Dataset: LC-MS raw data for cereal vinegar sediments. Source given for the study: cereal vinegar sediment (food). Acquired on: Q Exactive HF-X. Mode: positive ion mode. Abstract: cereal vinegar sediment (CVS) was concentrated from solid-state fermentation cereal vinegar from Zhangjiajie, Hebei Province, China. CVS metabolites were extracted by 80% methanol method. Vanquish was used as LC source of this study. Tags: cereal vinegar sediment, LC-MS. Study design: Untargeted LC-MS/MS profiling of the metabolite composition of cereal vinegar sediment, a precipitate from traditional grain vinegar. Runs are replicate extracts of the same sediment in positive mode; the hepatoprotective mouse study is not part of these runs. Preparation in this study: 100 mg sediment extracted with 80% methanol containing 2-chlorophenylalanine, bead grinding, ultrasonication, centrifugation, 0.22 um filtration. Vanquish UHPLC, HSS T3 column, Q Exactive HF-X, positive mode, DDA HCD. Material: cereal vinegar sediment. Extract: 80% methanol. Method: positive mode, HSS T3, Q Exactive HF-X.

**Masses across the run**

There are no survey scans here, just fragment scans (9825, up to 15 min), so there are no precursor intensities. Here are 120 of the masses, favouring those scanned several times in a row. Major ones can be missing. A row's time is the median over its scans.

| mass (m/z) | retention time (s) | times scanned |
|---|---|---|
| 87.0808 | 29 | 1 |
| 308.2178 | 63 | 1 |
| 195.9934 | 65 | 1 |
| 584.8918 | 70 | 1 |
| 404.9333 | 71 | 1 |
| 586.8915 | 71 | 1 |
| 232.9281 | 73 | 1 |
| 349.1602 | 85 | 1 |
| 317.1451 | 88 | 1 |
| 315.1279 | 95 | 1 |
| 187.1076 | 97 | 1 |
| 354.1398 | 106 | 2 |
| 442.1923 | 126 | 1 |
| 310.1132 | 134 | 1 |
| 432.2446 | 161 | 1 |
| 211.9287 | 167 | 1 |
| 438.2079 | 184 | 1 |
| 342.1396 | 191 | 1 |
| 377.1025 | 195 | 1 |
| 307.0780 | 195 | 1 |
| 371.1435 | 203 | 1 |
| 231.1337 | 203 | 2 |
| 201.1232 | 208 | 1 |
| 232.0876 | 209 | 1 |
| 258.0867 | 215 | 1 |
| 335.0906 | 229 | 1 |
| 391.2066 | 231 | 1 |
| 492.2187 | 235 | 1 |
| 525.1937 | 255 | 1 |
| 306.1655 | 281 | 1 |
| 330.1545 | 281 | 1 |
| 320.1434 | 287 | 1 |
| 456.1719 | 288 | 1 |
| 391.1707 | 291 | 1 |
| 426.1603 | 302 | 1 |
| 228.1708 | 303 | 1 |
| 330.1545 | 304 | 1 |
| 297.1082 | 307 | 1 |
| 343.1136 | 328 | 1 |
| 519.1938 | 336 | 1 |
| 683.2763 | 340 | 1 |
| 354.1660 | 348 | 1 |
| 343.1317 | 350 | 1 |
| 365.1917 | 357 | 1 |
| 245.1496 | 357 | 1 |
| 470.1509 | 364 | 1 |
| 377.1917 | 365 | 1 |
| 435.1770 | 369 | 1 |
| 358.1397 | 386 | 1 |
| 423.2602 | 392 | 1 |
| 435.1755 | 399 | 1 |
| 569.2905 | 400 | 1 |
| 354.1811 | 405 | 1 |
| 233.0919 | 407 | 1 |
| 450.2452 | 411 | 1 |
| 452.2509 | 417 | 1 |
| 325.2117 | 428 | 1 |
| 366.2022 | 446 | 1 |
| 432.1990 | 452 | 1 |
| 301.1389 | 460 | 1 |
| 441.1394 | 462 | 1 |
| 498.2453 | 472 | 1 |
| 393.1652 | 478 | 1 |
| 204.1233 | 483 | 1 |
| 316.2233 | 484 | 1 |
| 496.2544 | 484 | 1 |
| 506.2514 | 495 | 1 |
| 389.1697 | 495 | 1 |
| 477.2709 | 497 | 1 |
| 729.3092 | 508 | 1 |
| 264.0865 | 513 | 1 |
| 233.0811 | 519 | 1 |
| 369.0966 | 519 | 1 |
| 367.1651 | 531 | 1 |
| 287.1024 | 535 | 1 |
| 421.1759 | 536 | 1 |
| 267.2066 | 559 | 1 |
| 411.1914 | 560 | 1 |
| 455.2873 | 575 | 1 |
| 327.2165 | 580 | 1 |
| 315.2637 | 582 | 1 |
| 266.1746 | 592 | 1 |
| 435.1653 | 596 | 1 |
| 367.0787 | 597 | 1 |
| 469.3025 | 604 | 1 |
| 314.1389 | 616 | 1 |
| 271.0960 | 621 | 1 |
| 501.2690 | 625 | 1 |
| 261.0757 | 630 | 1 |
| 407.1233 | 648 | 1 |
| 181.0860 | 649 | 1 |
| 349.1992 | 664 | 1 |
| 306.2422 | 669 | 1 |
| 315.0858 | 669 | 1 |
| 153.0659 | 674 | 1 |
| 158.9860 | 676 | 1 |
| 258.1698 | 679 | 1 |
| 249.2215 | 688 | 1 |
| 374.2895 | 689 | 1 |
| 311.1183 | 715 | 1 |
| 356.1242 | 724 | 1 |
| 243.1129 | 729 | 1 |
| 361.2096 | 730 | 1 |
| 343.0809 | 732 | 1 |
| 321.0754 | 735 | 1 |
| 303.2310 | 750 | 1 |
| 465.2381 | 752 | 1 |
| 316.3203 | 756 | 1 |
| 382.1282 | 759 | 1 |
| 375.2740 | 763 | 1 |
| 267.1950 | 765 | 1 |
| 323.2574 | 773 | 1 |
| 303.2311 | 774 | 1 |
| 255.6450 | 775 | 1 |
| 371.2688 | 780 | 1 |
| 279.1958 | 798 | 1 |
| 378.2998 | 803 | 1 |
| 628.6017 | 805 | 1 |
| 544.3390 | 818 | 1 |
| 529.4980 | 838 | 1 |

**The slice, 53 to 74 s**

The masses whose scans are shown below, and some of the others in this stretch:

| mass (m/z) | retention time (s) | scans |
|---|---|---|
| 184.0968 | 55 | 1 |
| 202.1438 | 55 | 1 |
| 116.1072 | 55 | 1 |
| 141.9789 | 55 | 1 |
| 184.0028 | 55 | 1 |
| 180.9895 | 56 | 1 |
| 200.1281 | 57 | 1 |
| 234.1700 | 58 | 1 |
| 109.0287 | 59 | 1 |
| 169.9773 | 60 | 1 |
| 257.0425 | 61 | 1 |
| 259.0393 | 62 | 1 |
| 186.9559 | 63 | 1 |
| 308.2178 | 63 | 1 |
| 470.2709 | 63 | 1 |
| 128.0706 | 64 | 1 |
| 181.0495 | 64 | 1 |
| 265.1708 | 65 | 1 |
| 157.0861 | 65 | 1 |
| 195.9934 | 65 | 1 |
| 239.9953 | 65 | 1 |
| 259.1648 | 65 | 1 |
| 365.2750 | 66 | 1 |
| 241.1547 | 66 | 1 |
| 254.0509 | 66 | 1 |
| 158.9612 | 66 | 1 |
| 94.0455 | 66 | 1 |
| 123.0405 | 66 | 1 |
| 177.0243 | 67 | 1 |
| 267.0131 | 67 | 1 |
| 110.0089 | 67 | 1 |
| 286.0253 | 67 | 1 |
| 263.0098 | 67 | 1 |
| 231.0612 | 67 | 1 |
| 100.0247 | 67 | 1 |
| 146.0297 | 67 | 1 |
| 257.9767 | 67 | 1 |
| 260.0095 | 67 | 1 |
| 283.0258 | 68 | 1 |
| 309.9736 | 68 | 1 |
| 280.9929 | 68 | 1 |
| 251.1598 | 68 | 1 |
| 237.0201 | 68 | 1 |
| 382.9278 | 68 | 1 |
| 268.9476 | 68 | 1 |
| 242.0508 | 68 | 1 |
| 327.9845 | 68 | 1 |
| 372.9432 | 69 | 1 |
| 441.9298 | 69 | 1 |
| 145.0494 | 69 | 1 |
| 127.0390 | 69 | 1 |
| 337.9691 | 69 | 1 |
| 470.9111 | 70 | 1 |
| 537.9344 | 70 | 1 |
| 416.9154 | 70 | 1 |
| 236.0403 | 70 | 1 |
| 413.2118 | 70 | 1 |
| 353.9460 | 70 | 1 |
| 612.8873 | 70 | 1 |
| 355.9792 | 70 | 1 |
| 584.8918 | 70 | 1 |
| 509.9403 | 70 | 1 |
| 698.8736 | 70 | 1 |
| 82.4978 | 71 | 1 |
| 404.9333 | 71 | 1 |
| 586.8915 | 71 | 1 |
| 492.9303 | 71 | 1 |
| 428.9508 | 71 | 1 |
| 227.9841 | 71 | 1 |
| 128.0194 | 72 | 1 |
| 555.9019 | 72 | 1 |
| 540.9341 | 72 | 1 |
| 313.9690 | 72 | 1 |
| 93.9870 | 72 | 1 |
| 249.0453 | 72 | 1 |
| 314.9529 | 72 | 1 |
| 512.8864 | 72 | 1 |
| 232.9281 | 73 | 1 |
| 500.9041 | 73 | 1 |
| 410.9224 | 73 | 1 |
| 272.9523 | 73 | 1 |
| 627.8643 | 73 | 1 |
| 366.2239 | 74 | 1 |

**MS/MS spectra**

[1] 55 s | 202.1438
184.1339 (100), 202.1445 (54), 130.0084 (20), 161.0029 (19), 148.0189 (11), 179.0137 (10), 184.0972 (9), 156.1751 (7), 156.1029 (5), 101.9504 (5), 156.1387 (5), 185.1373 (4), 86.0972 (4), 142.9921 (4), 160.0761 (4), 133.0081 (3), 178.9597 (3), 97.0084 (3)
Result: Ion C10H20NO3+, likely [M+H]+ of C10H19NO3; structure open. (p = 0.95).
Assigned peaks:
  156.1029 C8H14NO2+ (loss of C2H6O)
  156.1387 C9H18NO+ (loss of CH2O2)
  184.1339 C10H18NO2+ (loss of H2O)
  202.1445 precursor

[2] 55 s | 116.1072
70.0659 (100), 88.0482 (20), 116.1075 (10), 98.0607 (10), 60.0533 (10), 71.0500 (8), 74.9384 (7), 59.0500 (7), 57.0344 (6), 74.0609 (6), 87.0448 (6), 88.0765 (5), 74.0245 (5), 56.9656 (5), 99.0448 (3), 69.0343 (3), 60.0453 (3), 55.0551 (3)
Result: The ion is C6H14NO+. (p = 0.99).
Assigned peaks:
  57.0344 C3H5O+ (loss of C3H9N)
  59.0500 C3H7O+ (loss of C3H7N)
  70.0659 C4H8N+ (loss of C2H6O)
  71.0500 C4H7O+ (loss of C2H7N)
  74.0609 C3H8NO+ (loss of C3H6)
  88.0765 C4H10NO+ (loss of C2H4)
  116.1075 precursor

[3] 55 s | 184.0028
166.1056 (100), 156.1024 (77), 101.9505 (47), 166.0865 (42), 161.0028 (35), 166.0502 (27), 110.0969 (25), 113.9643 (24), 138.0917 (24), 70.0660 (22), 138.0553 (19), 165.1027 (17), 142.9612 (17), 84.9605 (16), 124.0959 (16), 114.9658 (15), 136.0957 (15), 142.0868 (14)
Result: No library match. No formula scored well.

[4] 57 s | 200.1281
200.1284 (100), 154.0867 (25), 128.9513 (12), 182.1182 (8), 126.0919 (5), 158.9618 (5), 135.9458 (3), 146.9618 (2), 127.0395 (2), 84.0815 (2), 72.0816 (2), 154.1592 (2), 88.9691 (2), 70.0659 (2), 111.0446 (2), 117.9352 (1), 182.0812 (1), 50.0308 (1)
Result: The ion is C10H18NO3+. (p = 0.98).
Assigned peaks:
  70.0659 C4H8N+
  72.0816 C4H10N+
  84.0815 C5H10N+
  111.0446 C6H7O2+ (loss of C4H11NO)
  126.0919 C7H12NO+ (loss of C3H6O2)
  127.0395 C6H7O3+ (loss of C4H11N)
  154.0867 C8H12NO2+ (loss of C2H6O)
  182.1182 C10H16NO2+ (loss of H2O)
  200.1284 precursor

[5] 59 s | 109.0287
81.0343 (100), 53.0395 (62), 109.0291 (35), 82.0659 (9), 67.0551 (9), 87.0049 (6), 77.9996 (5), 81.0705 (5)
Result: The ion is C6H5O2+. (p = 1.00).
Assigned peaks:
  53.0395 C4H5+ (loss of C2O2)
  81.0343 C5H5O+ (loss of CO)
  109.0291 precursor
Possible structures (probability):
  1,4-benzoquinone, O=C1C=CC(=O)C=C1 as [M+H]+ (27%)
  5-Hydroxymethyl-2-furancarboxaldehyde, O=Cc1ccc(CO)o1 as [M+H-H2O]+ (10%)
  1,2-Benzoquinone, O=C1C=CC=CC1=O as [M+H]+ (6%)
  none of these (57%)

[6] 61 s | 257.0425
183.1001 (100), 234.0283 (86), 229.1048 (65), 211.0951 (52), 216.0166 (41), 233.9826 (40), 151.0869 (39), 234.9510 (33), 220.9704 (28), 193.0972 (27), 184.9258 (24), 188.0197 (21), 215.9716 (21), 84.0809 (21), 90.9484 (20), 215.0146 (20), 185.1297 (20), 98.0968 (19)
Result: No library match. No formula scored well.

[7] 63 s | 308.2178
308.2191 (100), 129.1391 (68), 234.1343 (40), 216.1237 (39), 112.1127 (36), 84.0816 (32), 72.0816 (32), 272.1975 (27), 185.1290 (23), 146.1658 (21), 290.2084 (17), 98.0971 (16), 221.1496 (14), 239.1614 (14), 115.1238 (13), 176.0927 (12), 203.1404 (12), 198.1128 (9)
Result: Ion C13H30N3O5+, likely [M+H]+ of C13H29N3O5; structure open. (p = 0.95).
Assigned peaks:
  72.0816 C4H10N+
  84.0816 C5H10N+
  98.0971 C6H12N+
  112.1127 C7H14N+
  115.1238 C6H15N2+
  129.1391 C7H17N2+
  146.1658 C7H20N3+
  176.0927 C7H14NO4+
  198.1128 C10H16NO3+
  203.1404 C9H19N2O3+
  216.1237 C10H18NO4+
  234.1343 C10H20NO5+ (loss of C3H10N2)
  239.1614 C9H23N2O5+ (loss of C4H7N)
  272.1975 C13H26N3O3+ (loss of 2 H2O)
  290.2084 C13H28N3O4+ (loss of H2O)
  308.2191 precursor

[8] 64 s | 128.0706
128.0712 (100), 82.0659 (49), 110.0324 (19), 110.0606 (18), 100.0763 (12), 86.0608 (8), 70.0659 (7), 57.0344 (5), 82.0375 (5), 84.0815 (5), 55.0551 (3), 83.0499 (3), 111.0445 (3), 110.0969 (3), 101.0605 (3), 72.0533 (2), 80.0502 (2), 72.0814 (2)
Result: The ion is C6H10NO2+. (p = 1.00).
Assigned peaks:
  55.0551 C4H7+ (loss of C2H3NO2)
  57.0344 C3H5O+ (loss of C3H5NO)
  70.0659 C4H8N+ (loss of C2H2O2)
  72.0814 C4H10N+ (loss of C2O2)
  80.0502 C5H6N+ (loss of CH4O2)
  82.0659 C5H8N+ (loss of CH2O2)
  83.0499 C5H7O+ (loss of CH3NO)
  84.0815 C5H10N+ (loss of CO2)
  86.0608 C4H8NO+ (loss of C2H2O)
  100.0763 C5H10NO+ (loss of CO)
  101.0605 C5H9O2+ (loss of HCN)
  110.0606 C6H8NO+ (loss of H2O)
  111.0445 C6H7O2+ (loss of NH3)
  128.0712 precursor

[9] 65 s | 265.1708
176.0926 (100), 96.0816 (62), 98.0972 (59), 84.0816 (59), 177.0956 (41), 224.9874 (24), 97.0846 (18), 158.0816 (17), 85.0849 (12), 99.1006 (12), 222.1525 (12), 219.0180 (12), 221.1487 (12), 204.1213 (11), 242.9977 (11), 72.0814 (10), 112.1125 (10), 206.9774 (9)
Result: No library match. No formula scored well. Low-mass fragments fit 112.1125 C7H14N+, 98.0972 C6H12N+, 84.0816 C5H10N+, 72.0814 C4H10N+. Commonly read as 84.0816 (lysine or pipecolate immonium), though other structures fit.

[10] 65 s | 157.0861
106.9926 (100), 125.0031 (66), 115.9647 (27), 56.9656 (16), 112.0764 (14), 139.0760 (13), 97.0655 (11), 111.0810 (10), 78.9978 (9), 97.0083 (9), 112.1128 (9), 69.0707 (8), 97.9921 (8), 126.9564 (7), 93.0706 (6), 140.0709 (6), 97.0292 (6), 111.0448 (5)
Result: Ion formula probably C8H13O3+. Much of the strong signal is not assigned to this ion.

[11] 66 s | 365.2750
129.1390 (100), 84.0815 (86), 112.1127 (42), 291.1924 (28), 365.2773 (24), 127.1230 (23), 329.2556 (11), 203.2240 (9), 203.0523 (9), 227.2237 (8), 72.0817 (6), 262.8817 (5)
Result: Ion C16H37N4O5+, likely [M+H]+ of C16H36N4O5; structure open. (p = 0.99). Likely class: Organooxygen compounds.
Assigned peaks:
  72.0817 C4H10N+
  84.0815 C5H10N+
  112.1127 C7H14N+
  127.1230 C7H15N2+
  129.1390 C7H17N2+
  203.2240 C10H27N4+
  227.2237 C12H27N4+
  291.1924 C13H27N2O5+ (loss of C3H10N2)
  329.2556 C16H33N4O3+ (loss of 2 H2O)
  365.2773 precursor

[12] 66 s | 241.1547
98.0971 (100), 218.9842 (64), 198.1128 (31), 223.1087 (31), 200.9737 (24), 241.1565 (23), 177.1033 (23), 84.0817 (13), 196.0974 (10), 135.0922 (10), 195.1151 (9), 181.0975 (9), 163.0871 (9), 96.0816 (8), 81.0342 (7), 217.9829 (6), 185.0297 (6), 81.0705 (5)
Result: Ion formula probably C12H21N2O3+. (p = 0.83).
Assigned peaks:
  81.0342 C5H5O+
  81.0705 C6H9+
  84.0817 C5H10N+
  96.0816 C6H10N+
  98.0971 C6H12N+
  135.0922 C8H11N2+
  163.0871 C9H11N2O+
  177.1033 C10H13N2O+
  181.0975 C9H13N2O2+ (loss of C3H8O)
  196.0974 C10H14NO3+ (loss of C2H7N)
  198.1128 C10H16NO3+ (loss of C2H5N)
  241.1565 precursor

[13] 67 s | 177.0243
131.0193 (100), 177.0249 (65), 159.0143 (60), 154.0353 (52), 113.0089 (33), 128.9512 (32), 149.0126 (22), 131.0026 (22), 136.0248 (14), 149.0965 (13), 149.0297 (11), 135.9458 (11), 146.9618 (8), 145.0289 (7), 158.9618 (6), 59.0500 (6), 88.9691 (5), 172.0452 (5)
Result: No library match. No formula scored well. Precursor loses H2O to 159.0143, CO to 149.0297, CH2O2 to 131.0193, CH2O2 + H2O to 113.0089. Low-mass fragments fit 59.0500 C3H7O+.

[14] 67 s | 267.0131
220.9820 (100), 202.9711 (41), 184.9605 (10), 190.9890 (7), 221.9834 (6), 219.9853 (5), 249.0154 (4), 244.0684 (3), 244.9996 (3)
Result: Reads as inorganic or metal-containing ion. (p = 0.80)

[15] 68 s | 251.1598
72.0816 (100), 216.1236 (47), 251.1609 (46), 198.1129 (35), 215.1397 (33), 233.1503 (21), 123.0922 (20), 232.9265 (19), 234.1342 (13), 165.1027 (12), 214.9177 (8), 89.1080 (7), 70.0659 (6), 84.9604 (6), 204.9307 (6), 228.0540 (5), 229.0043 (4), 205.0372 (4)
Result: Ion C10H23N2O5+, likely [M+H]+ of C10H22N2O5; structure open. (p = 0.95).
Assigned peaks:
  70.0659 C4H8N+
  72.0816 C4H10N+
  89.1080 C4H13N2+
  123.0922 C7H11N2+
  165.1027 C9H13N2O+
  198.1129 C10H16NO3+ (loss of 2 H2O + NH3)
  215.1397 C10H19N2O3+ (loss of 2 H2O)
  216.1236 C10H18NO4+ (loss of H2O + NH3)
  233.1503 C10H21N2O4+ (loss of H2O)
  234.1342 C10H20NO5+ (loss of NH3)
  251.1609 precursor
Possible structures for C10H22N2O5 [M+H]+ (probability):
  NCCCCNCC(=O)C(O)C(O)C(O)CO (in silico) (5%)
  NCCCCNC1C(O)OC(CO)C(O)C1O (in silico) (4%)
  NCCCCNCC1(O)OC(CO)C(O)C1O (in silico) (4%)
  NCCCCNC(C=O)C(O)C(O)C(O)CO (in silico) (3%)
  none of these (84%)

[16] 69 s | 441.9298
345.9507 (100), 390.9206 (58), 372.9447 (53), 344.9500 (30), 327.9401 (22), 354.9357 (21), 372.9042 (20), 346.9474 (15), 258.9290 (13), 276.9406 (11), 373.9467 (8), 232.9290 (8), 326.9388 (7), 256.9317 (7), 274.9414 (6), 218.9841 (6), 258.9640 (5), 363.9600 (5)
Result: Reads as inorganic or metal-containing ion. (p = 0.65)

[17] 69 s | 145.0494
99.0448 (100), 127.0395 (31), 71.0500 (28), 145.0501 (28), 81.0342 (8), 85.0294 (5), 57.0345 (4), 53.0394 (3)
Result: The ion is C6H9O4+. (p = 1.00).
Assigned peaks:
  71.0500 C4H7O+ (loss of C2H2O3)
  81.0342 C5H5O+ (loss of CH2O2 + H2O)
  85.0294 C4H5O2+ (loss of C2H4O2)
  99.0448 C5H7O2+ (loss of CH2O2)
  127.0395 C6H7O3+ (loss of H2O)
  145.0501 precursor

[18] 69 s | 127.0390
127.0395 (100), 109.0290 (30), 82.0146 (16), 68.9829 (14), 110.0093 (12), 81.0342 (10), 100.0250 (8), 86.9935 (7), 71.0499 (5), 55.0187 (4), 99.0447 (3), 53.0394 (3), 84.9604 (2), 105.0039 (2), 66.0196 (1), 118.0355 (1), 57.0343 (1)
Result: Likely magnesium adduct ion: MgC8H7+. (p = 0.51)

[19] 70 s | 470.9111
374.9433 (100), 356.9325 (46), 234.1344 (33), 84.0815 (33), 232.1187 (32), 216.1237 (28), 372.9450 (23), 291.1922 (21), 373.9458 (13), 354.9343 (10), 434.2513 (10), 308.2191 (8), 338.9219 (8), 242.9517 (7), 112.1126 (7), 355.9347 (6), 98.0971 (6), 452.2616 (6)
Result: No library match. No formula scored well. Low-mass fragments fit 112.1126 C7H14N+, 98.0971 C6H12N+, 84.0815 C5H10N+. Commonly read as 84.0815 (lysine or pipecolate immonium), though other structures fit.

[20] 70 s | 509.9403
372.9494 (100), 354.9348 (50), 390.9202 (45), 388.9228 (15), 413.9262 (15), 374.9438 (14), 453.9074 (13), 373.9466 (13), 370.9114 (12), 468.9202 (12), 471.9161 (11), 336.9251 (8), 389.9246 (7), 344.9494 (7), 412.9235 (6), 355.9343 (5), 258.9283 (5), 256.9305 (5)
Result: Reads as inorganic or metal-containing ion. (p = 0.80)

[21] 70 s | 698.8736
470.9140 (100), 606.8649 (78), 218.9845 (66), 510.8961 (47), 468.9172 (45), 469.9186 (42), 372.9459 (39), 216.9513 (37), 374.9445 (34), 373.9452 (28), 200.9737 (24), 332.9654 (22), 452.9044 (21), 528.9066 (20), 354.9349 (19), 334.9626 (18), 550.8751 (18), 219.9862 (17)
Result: Reads as inorganic or metal-containing ion. (p = 0.80)

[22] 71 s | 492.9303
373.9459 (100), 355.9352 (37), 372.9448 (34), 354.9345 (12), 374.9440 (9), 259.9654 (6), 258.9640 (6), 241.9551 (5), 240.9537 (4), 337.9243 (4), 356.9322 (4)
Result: Reads as inorganic or metal-containing ion. (p = 0.65)

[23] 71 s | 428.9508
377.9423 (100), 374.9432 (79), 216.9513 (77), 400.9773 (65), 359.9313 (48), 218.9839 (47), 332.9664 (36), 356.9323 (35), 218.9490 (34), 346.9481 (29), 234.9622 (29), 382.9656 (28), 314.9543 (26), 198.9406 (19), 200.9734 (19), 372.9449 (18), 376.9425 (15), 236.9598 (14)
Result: Reads as inorganic or metal-containing ion. (p = 0.80)

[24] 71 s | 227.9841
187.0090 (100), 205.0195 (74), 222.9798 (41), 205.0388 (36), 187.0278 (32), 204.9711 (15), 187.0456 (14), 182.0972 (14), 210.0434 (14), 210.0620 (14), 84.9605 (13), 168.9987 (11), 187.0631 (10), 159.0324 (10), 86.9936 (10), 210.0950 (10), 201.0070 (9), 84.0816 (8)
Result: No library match. No formula scored well.

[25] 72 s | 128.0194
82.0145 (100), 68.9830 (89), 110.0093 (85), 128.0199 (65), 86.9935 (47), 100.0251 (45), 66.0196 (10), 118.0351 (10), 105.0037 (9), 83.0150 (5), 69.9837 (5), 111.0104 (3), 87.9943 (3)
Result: Likely magnesium adduct ion: MgC3H6NO3+. (p = 0.56)

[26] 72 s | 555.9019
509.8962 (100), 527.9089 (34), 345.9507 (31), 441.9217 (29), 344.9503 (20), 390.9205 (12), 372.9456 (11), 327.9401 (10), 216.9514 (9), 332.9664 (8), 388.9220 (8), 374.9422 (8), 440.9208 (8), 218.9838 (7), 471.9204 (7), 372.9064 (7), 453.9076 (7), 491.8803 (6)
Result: Reads as inorganic or metal-containing ion. (p = 0.65)

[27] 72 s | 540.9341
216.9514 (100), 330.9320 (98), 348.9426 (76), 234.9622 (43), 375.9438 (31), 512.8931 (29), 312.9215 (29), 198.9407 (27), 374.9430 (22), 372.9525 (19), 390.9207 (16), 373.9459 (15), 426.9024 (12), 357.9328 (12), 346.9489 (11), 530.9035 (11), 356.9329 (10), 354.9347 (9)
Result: Reads as inorganic or metal-containing ion. (p = 0.80)

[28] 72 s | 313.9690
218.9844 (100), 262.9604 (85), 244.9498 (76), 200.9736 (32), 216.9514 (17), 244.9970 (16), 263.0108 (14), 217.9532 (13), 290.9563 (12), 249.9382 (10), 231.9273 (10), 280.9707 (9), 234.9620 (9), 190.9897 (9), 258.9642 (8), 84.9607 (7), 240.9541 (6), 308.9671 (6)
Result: Reads as inorganic or metal-containing ion. (p = 0.80)

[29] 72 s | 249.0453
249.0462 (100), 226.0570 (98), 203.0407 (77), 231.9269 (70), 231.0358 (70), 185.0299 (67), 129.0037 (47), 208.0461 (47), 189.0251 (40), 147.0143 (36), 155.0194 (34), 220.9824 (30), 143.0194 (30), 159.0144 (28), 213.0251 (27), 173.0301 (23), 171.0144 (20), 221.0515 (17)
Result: Reads as inorganic or metal-containing ion. This scan alone may not settle the call. (p = 0.75)

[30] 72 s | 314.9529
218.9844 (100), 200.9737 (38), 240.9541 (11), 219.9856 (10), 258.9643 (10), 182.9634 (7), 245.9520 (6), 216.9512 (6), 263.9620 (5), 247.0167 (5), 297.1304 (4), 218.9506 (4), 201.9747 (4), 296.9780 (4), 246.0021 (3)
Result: Reads as inorganic or metal-containing ion. (p = 0.80)

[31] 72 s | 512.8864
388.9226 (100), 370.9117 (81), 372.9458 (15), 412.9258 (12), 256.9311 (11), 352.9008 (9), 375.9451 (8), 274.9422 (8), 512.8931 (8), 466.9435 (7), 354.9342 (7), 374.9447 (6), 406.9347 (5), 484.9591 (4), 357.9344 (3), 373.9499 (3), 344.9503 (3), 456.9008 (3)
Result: Reads as inorganic or metal-containing ion. (p = 0.80)

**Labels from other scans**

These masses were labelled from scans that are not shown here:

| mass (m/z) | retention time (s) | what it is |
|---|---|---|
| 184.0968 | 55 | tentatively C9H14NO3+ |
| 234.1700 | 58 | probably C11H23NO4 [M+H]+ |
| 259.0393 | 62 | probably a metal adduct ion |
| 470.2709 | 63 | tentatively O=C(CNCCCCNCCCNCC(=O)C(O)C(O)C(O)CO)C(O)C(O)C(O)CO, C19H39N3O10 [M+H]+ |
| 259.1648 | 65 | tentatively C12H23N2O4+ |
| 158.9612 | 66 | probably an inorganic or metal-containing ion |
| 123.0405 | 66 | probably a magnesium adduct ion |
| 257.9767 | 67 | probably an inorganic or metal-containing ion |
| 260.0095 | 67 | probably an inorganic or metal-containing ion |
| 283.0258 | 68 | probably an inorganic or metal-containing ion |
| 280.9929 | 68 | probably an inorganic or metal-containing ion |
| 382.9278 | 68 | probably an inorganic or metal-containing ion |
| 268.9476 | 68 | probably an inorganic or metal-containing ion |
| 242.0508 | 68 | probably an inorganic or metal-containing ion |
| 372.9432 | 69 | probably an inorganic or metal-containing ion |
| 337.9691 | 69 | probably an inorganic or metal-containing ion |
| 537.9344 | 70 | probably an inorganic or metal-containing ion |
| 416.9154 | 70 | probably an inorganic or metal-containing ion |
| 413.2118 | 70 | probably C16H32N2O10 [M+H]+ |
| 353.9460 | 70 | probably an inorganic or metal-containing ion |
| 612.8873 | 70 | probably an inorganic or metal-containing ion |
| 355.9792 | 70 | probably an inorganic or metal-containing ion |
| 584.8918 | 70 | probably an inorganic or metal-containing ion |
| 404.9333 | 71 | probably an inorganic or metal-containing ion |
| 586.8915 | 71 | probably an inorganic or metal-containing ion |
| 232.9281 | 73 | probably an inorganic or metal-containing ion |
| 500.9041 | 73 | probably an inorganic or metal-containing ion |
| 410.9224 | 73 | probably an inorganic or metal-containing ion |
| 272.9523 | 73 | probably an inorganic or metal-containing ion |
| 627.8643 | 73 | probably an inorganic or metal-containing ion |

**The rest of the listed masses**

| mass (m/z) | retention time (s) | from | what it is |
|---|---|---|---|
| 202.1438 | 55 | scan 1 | probably C10H19NO3 [M+H]+ |
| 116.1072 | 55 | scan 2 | C6H14NO+ |
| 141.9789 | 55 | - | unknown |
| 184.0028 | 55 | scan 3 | unknown |
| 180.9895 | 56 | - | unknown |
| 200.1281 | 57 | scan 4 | C10H18NO3+ |
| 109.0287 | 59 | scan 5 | C6H5O2+ |
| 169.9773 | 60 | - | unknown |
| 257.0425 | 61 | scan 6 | unknown |
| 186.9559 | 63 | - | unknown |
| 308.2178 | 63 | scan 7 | probably C13H29N3O5 [M+H]+ |
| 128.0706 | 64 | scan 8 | C6H10NO2+ |
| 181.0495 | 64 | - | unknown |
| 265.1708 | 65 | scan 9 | unknown |
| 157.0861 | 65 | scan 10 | tentatively C8H13O3+ (the spectrum may be mixed) |
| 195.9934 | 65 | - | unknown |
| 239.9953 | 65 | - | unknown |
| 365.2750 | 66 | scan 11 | probably C16H36N4O5 [M+H]+ |
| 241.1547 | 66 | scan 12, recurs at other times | tentatively C12H21N2O3+ (perhaps background, or a peak's tail) |
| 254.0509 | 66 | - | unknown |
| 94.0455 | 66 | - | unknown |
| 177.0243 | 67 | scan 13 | unknown |
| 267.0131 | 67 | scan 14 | probably an inorganic or metal-containing ion |
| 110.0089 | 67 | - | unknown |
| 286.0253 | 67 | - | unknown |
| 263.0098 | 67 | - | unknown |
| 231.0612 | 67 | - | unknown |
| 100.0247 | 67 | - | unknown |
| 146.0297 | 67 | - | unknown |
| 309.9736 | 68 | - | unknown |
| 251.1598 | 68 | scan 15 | probably C10H22N2O5 [M+H]+ |
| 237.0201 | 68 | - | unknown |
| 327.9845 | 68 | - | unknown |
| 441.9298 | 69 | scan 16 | probably an inorganic or metal-containing ion |
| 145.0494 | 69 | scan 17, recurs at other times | C6H9O4+ (perhaps background, or a peak's tail) |
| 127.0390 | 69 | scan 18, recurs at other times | probably a magnesium adduct ion (perhaps background, or a peak's tail) |
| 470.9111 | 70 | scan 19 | unknown |
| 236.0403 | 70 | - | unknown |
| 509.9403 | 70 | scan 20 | probably an inorganic or metal-containing ion |
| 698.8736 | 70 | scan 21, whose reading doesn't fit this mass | unknown |
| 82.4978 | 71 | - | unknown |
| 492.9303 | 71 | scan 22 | probably an inorganic or metal-containing ion |
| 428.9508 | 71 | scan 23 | probably an inorganic or metal-containing ion |
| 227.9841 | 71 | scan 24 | unknown |
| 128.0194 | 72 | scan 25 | probably a magnesium adduct ion |
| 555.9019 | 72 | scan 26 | probably an inorganic or metal-containing ion |
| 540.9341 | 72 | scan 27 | probably an inorganic or metal-containing ion |
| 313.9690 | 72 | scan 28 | probably an inorganic or metal-containing ion |
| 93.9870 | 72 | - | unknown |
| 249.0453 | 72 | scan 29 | probably an inorganic or metal-containing ion |
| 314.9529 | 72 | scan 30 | probably an inorganic or metal-containing ion |
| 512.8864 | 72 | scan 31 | probably an inorganic or metal-containing ion |
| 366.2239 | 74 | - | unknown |